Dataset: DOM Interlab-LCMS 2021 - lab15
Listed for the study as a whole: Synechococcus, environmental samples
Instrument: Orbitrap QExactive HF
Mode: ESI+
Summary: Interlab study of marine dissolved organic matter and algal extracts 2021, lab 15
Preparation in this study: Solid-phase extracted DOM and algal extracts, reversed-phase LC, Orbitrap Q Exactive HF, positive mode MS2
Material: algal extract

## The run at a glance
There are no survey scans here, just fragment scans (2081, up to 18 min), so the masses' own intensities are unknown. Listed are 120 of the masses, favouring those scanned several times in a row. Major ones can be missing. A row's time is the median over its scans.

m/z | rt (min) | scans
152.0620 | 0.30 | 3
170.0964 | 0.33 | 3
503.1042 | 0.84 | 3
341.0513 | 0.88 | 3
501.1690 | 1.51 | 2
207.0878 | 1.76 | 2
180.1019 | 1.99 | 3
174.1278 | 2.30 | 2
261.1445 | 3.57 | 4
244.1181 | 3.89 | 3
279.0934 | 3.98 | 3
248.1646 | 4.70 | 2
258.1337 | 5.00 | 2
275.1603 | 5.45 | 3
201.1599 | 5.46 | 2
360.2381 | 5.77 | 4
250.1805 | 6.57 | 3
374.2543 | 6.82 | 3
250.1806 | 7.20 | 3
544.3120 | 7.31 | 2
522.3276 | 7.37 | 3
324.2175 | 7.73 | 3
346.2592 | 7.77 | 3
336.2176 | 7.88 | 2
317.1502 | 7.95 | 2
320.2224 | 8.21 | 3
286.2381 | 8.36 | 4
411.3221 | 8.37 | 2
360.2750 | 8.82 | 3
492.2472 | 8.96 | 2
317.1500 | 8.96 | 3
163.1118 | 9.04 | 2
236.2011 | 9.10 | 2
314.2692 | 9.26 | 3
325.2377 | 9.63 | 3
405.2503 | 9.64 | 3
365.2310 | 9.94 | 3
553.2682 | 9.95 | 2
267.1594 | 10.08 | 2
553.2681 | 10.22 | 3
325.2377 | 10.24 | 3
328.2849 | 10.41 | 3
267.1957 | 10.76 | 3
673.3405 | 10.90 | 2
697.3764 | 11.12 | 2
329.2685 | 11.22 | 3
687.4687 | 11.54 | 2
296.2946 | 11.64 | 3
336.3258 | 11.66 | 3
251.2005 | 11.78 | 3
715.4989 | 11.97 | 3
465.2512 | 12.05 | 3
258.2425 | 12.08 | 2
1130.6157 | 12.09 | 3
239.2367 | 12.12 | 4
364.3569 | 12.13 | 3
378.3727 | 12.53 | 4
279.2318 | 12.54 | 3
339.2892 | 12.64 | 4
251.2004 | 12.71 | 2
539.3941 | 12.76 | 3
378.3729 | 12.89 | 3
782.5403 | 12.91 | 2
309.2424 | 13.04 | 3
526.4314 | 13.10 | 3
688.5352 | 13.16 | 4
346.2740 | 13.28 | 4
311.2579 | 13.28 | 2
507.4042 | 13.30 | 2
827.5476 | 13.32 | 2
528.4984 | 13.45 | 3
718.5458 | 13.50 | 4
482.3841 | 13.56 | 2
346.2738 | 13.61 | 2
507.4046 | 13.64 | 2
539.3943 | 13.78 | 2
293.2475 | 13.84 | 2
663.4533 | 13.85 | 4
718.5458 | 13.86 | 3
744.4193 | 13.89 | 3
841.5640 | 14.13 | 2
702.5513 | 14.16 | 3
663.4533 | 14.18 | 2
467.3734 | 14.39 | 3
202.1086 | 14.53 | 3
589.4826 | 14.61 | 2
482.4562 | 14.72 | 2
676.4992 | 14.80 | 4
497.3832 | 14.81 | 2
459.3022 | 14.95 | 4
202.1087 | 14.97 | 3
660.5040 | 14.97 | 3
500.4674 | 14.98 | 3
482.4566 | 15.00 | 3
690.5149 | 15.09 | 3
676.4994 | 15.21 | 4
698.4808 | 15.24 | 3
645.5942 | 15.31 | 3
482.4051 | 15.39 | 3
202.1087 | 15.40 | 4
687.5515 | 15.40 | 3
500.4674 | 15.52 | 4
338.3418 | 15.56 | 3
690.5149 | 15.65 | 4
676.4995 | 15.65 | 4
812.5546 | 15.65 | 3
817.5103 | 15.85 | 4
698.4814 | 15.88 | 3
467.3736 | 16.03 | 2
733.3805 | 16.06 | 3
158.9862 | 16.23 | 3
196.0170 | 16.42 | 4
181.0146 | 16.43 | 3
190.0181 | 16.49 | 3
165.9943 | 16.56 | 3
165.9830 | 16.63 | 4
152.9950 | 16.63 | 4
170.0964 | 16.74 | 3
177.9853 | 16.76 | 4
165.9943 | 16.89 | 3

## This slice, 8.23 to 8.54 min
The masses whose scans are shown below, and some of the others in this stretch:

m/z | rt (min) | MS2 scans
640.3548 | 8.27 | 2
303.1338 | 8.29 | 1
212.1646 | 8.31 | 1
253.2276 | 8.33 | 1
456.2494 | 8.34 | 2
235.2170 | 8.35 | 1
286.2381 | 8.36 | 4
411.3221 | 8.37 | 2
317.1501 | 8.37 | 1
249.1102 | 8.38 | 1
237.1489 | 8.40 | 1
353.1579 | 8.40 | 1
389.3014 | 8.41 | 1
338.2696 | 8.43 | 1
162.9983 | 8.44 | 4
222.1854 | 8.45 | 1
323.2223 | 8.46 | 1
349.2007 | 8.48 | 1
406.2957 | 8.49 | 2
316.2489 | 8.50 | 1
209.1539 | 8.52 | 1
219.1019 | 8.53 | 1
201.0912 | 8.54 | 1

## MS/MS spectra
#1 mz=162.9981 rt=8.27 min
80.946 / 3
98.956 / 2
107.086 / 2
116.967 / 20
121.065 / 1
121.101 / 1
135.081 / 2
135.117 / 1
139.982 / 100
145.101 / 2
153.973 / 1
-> Likely inorganic or metal-containing ion.

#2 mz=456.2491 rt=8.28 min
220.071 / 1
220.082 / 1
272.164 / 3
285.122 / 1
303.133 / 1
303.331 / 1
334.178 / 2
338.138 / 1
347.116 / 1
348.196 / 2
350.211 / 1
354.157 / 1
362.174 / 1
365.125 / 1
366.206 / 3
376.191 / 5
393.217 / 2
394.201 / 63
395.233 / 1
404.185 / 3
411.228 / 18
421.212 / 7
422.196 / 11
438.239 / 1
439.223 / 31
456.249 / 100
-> Composition C25H34N3O5+; not identified further.
Assigned peaks: 272.164 C17H22NO2+ | 366.206 C23H28NO3+ (loss of C2H6N2O2) | 376.191 C24H26NO3+ | 394.201 C24H28NO4+ (loss of CH6N2O) | 411.228 C24H31N2O4+ (loss of CH3NO) | 421.212 C25H29N2O4+ (loss of H2O + NH3) | 439.223 C25H31N2O5+ (loss of NH3) | 456.249 C25H34N3O5+ precursor

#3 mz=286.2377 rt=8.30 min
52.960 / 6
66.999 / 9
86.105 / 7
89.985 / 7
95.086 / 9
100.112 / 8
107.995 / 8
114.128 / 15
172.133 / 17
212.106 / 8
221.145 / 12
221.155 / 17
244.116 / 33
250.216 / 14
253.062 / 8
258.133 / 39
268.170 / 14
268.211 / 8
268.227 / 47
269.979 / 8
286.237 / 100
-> Composition C16H32NO3+; not identified further.

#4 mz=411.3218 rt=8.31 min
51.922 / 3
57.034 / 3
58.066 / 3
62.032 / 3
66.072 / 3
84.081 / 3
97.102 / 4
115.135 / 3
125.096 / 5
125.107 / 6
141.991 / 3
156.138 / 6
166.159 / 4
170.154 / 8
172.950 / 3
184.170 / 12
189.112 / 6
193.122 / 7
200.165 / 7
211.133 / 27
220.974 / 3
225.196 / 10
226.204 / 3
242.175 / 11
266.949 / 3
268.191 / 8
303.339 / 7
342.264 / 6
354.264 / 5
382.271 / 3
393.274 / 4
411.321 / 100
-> Tentative composition C23H43N2O4+.
Assigned peaks: 57.034 C3H5O+ | 58.066 C3H8N+ | 84.081 C5H10N+ | 97.102 C7H13+ | 125.096 C8H13O+ | 125.107 C7H13N2+ | 156.138 C9H18NO+ | 166.159 C11H20N+ | 170.154 C10H20NO+ | 184.170 C11H22NO+ | 189.112 C9H17O4+ | 193.122 C12H17O2+ | 200.165 C11H22NO2+ | 211.133 C12H19O3+ | 225.196 C13H25N2O+ | 242.175 C13H24NO3+ | 268.191 C15H26NO3+ | 342.264 C19H36NO4+ (loss of C4H7N) | 354.264 C20H36NO4+ (loss of C3H7N) | 411.321 C23H43N2O4+ precursor

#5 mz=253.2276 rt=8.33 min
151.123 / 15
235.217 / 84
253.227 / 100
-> Ion C15H29N2O+, likely [M+H]+ of C15H28N2O; structure open.
Assigned peaks: 151.123 C9H15N2+ | 235.217 C15H27N2+ (loss of H2O) | 253.227 C15H29N2O+ precursor

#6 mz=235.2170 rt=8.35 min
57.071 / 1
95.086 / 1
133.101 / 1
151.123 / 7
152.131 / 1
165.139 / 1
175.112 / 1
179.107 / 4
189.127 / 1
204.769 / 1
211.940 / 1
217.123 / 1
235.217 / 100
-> Tentative composition C15H27N2+.
Assigned peaks: 57.071 C4H9+ | 95.086 C7H11+ | 133.101 C10H13+ | 151.123 C9H15N2+ (loss of C6H12) | 165.139 C10H17N2+ (loss of C5H10) | 235.217 C15H27N2+ precursor

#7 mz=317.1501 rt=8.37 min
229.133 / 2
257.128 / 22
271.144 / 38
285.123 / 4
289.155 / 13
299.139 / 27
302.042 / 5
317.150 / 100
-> Ion C17H21N2O4+, likely [M+H]+ of C17H20N2O4; structure open.
Assigned peaks: 229.133 C14H17N2O+ (loss of C3H4O3) | 257.128 C15H17N2O2+ (loss of C2H4O2) | 271.144 C16H19N2O2+ (loss of CH2O2) | 285.123 C16H17N2O3+ (loss of CH4O) | 289.155 C16H21N2O3+ (loss of CO) | 299.139 C17H19N2O3+ (loss of H2O) | 317.150 C17H21N2O4+ precursor

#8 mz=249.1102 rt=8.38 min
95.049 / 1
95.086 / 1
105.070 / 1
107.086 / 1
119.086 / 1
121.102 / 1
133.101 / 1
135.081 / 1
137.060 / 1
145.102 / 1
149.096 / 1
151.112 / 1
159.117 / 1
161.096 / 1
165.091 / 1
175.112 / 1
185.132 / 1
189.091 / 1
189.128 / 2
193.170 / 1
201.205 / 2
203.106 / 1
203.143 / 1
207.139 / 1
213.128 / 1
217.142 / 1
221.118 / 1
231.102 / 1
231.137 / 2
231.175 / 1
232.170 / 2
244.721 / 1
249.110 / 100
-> Tentative composition C12H18NaO4+. This spectrum alone may not be enough to confirm it.

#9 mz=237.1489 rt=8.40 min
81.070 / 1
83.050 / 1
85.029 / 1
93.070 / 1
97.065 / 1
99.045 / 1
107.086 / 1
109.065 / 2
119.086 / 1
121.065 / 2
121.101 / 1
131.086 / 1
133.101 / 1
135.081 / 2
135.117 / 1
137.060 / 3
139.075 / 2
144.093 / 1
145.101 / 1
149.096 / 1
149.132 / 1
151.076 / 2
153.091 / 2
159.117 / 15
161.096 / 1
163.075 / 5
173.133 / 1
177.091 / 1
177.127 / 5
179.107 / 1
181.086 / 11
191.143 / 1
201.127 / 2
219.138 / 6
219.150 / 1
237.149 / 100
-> Composition C14H21O3+; not identified further.
Assigned peaks: 81.070 C6H9+ | 83.050 C5H7O+ | 85.029 C4H5O2+ | 93.070 C7H9+ | 97.065 C6H9O+ | 99.045 C5H7O2+ | 107.086 C8H11+ | 109.065 C7H9O+ | 119.086 C9H11+ | 121.065 C8H9O+ | 121.101 C9H13+ | 131.086 C10H11+ | 133.101 C10H13+ | 135.081 C9H11O+ | 135.117 C10H15+ | 137.060 C8H9O2+ | 139.075 C8H11O2+ (loss of C6H10O) | 149.096 C10H13O+ (loss of C4H8O2) | 149.132 C11H17+ (loss of C3H4O3) | 151.076 C9H11O2+ (loss of C5H10O) | 153.091 C9H13O2+ (loss of C5H8O) | 159.117 C12H15+ (loss of C2H6O3) | 161.096 C11H13O+ (loss of C3H8O2) | 163.075 C10H11O2+ (loss of C4H10O) | 173.133 C13H17+ (loss of CH2O2 + H2O) | 177.091 C11H13O2+ (loss of C3H8O) | 177.127 C12H17O+ (loss of C2H4O2) | 179.107 C11H15O2+ (loss of C3H6O) | 181.086 C10H13O3+ (loss of C4H8) | 191.143 C13H19O+ (loss of CH2O2) | 201.127 C14H17O+ (loss of 2 H2O) | 219.138 C14H19O2+ (loss of H2O) | 237.149 C14H21O3+ precursor

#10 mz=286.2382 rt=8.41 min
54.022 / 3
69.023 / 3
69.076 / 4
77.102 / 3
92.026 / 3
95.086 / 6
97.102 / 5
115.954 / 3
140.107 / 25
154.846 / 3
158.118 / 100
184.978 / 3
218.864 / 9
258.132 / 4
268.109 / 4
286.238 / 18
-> Ion C16H32NO3+, likely [M+H]+ of C16H31NO3; structure open.
Assigned peaks: 95.086 C7H11+ | 97.102 C7H13+ | 140.107 C8H14NO+ | 158.118 C8H16NO2+ | 286.238 C16H32NO3+ precursor

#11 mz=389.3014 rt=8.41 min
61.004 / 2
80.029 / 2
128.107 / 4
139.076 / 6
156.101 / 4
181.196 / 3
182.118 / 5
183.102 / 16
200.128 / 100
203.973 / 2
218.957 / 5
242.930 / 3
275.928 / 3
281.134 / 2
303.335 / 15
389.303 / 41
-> Formula candidates: C20H41N2O5+ 0.61. If right, neutral C20H40N2O5, [M+H]+. If C20H41N2O5+: fragment formulas: 200.128 C10H18NO3+, 183.102 C10H15O3+, 182.118 C10H16NO2+, 139.076 C8H11O2+.

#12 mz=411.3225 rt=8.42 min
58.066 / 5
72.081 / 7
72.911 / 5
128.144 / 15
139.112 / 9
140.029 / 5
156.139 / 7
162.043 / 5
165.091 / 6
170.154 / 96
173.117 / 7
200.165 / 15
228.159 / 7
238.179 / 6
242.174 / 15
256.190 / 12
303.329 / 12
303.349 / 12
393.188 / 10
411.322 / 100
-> By mass alone: 173.117 C9H17O3+, 170.154 C10H20NO+, 156.139 C9H18NO+, 139.112 C9H15O+, 128.144 C8H18N+, 72.081 C4H10N+. Formula candidates: C23H43N2O4+ 0.30.

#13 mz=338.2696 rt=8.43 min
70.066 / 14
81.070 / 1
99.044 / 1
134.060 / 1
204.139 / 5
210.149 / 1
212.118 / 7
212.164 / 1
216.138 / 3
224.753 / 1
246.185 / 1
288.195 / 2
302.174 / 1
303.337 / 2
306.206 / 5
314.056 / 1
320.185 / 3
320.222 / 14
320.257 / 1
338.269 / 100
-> Tentative composition C20H36NO3+.

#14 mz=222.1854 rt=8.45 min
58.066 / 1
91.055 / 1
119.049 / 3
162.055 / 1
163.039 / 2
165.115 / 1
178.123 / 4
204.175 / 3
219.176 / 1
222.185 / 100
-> Composition C14H24NO+; not identified further.
Assigned peaks: 58.066 C3H8N+ | 91.055 C7H7+ | 119.049 C8H7O+ | 165.115 C10H15NO+• | 178.123 C11H16NO+ (loss of C3H8) | 204.175 C14H22N+ (loss of H2O) | 222.185 C14H24NO+ precursor

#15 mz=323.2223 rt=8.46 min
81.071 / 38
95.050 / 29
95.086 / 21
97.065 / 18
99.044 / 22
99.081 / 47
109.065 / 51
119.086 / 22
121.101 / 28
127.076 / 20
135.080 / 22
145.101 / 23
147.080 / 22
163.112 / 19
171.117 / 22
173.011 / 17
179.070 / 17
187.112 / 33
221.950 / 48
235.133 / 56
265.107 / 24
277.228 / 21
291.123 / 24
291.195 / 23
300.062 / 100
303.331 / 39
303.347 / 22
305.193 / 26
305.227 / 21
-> By mass alone: 163.112 C11H15O+, 147.080 C10H11O+, 135.080 C9H11O+, 127.076 C7H11O2+, 121.101 C9H13+, 119.086 C9H11+, 109.065 C7H9O+, 99.081 C6H11O+, 99.044 C5H7O2+, 97.065 C6H9O+, 95.086 C7H11+, 81.071 C6H9+.

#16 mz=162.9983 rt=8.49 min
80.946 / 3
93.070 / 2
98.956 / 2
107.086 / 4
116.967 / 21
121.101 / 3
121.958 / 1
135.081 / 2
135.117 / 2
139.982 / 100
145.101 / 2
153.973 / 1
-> Likely inorganic or metal-containing ion.

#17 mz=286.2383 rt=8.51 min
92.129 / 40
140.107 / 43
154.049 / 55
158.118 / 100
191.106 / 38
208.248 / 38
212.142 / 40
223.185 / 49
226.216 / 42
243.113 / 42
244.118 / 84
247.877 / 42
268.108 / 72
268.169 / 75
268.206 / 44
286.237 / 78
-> Tentative composition C16H32NO3+. This scan alone may not settle the call.

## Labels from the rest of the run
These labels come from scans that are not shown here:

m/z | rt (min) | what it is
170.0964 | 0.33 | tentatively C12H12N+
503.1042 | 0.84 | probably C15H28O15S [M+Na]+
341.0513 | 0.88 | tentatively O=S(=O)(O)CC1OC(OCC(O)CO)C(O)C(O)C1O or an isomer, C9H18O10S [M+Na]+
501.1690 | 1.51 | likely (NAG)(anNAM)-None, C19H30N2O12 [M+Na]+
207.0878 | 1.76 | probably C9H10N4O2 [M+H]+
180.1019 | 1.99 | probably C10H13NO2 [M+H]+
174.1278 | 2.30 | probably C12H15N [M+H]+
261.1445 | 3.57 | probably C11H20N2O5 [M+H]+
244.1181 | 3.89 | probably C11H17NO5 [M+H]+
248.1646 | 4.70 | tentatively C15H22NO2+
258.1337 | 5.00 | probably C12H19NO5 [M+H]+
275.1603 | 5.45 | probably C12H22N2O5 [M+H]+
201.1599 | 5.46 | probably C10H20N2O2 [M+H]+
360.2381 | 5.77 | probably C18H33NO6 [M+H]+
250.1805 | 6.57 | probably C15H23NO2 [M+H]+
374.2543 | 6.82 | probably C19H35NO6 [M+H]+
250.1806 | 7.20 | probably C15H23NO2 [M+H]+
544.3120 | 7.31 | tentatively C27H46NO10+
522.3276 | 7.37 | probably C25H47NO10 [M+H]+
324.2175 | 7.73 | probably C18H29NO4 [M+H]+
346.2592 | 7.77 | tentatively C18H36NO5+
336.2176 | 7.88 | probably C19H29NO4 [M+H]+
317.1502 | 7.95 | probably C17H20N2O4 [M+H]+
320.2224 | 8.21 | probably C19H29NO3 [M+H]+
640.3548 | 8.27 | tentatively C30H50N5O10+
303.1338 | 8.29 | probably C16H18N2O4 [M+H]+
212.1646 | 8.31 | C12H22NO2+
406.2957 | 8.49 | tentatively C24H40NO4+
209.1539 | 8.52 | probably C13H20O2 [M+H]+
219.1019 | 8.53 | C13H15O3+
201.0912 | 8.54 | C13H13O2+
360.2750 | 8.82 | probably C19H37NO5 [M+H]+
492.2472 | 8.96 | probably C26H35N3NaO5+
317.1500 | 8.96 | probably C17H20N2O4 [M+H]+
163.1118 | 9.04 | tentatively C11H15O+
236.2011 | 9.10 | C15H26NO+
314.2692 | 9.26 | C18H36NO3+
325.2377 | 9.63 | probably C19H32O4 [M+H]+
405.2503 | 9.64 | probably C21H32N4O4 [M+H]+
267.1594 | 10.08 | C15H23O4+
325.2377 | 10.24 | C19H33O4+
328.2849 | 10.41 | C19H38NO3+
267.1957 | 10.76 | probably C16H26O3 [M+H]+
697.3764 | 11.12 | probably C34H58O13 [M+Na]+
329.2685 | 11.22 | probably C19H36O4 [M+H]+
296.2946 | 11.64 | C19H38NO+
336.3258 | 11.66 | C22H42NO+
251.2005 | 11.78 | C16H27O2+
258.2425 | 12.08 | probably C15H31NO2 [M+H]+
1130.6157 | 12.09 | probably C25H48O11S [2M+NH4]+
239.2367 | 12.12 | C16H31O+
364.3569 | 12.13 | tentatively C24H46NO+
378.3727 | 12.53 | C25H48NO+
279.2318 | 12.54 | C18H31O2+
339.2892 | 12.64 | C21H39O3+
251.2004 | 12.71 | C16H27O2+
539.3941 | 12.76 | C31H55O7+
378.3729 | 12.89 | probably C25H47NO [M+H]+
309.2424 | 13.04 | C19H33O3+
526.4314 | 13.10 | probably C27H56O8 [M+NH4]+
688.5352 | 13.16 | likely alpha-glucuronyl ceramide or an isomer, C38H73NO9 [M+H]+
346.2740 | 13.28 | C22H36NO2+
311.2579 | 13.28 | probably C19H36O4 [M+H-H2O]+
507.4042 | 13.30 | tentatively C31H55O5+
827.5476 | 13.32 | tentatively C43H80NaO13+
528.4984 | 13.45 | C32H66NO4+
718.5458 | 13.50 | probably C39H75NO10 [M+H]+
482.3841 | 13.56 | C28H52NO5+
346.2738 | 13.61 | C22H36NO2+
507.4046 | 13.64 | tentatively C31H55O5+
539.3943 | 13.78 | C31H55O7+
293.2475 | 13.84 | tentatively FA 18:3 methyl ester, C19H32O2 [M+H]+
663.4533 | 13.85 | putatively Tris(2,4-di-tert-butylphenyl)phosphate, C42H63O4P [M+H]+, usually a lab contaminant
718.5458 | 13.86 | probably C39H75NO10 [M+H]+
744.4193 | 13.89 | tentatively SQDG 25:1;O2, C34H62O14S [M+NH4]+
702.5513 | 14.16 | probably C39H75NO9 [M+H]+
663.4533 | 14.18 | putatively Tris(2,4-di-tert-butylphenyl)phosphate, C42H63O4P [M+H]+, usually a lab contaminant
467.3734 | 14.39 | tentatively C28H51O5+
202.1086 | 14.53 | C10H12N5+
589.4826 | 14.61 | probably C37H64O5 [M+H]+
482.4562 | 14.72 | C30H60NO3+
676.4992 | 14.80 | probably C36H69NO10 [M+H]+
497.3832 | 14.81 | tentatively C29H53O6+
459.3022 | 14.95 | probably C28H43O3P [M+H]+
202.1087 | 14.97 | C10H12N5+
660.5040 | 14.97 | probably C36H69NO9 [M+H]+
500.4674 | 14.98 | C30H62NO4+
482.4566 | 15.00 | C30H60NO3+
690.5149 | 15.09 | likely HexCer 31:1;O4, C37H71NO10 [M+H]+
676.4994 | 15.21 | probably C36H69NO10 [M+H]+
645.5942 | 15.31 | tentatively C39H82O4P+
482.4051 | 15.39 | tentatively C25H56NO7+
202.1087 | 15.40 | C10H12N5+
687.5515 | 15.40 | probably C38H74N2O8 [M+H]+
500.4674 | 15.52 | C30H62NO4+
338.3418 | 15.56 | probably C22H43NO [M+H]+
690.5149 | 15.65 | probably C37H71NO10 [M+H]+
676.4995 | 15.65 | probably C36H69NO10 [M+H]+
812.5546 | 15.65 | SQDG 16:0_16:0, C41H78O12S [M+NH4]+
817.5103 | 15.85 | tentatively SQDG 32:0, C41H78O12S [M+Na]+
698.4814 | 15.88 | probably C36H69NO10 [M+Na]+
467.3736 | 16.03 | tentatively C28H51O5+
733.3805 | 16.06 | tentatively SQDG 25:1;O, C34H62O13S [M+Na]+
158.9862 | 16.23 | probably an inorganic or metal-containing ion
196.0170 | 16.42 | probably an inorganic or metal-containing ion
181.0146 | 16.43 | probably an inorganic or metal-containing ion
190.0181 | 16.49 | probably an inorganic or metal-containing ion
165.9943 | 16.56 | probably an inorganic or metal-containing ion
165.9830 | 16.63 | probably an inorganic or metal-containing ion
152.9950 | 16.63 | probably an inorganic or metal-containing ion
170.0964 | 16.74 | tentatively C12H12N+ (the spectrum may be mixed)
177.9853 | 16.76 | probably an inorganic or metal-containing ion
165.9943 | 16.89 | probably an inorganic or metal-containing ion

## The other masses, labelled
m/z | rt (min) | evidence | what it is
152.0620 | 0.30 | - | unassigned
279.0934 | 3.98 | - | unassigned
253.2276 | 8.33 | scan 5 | probably C15H28N2O [M+H]+
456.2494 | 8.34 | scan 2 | C25H34N3O5+
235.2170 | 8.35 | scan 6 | tentatively C15H27N2+
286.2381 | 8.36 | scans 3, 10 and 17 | probably C16H31NO3 [M+H]+
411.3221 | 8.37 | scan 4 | tentatively C23H43N2O4+
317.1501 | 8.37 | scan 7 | probably C17H20N2O4 [M+H]+
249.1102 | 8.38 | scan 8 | tentatively C12H18NaO4+
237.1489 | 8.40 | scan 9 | C14H21O3+
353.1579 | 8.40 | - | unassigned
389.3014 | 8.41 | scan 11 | unassigned
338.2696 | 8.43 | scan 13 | tentatively C20H36NO3+
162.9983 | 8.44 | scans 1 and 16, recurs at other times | probably an inorganic or metal-containing ion (perhaps background, or a peak's tail)
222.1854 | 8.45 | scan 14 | C14H24NO+
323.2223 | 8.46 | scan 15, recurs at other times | unassigned (perhaps background, or a peak's tail)
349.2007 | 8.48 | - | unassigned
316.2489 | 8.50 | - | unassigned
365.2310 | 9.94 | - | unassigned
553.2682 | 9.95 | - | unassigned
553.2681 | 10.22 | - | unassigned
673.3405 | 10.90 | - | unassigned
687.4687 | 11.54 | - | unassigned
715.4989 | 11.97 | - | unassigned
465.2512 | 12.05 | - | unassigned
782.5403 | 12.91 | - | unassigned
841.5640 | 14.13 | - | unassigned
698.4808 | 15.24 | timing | probably [M+Na]+ of the molecule that gives 676.4994 (C36H69NO10)

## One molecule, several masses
- At 15.21 min, 2 masses probably come from one molecule, C36H69NO10: 676.4994 [M+H]+ and 698.4808 [M+Na]+.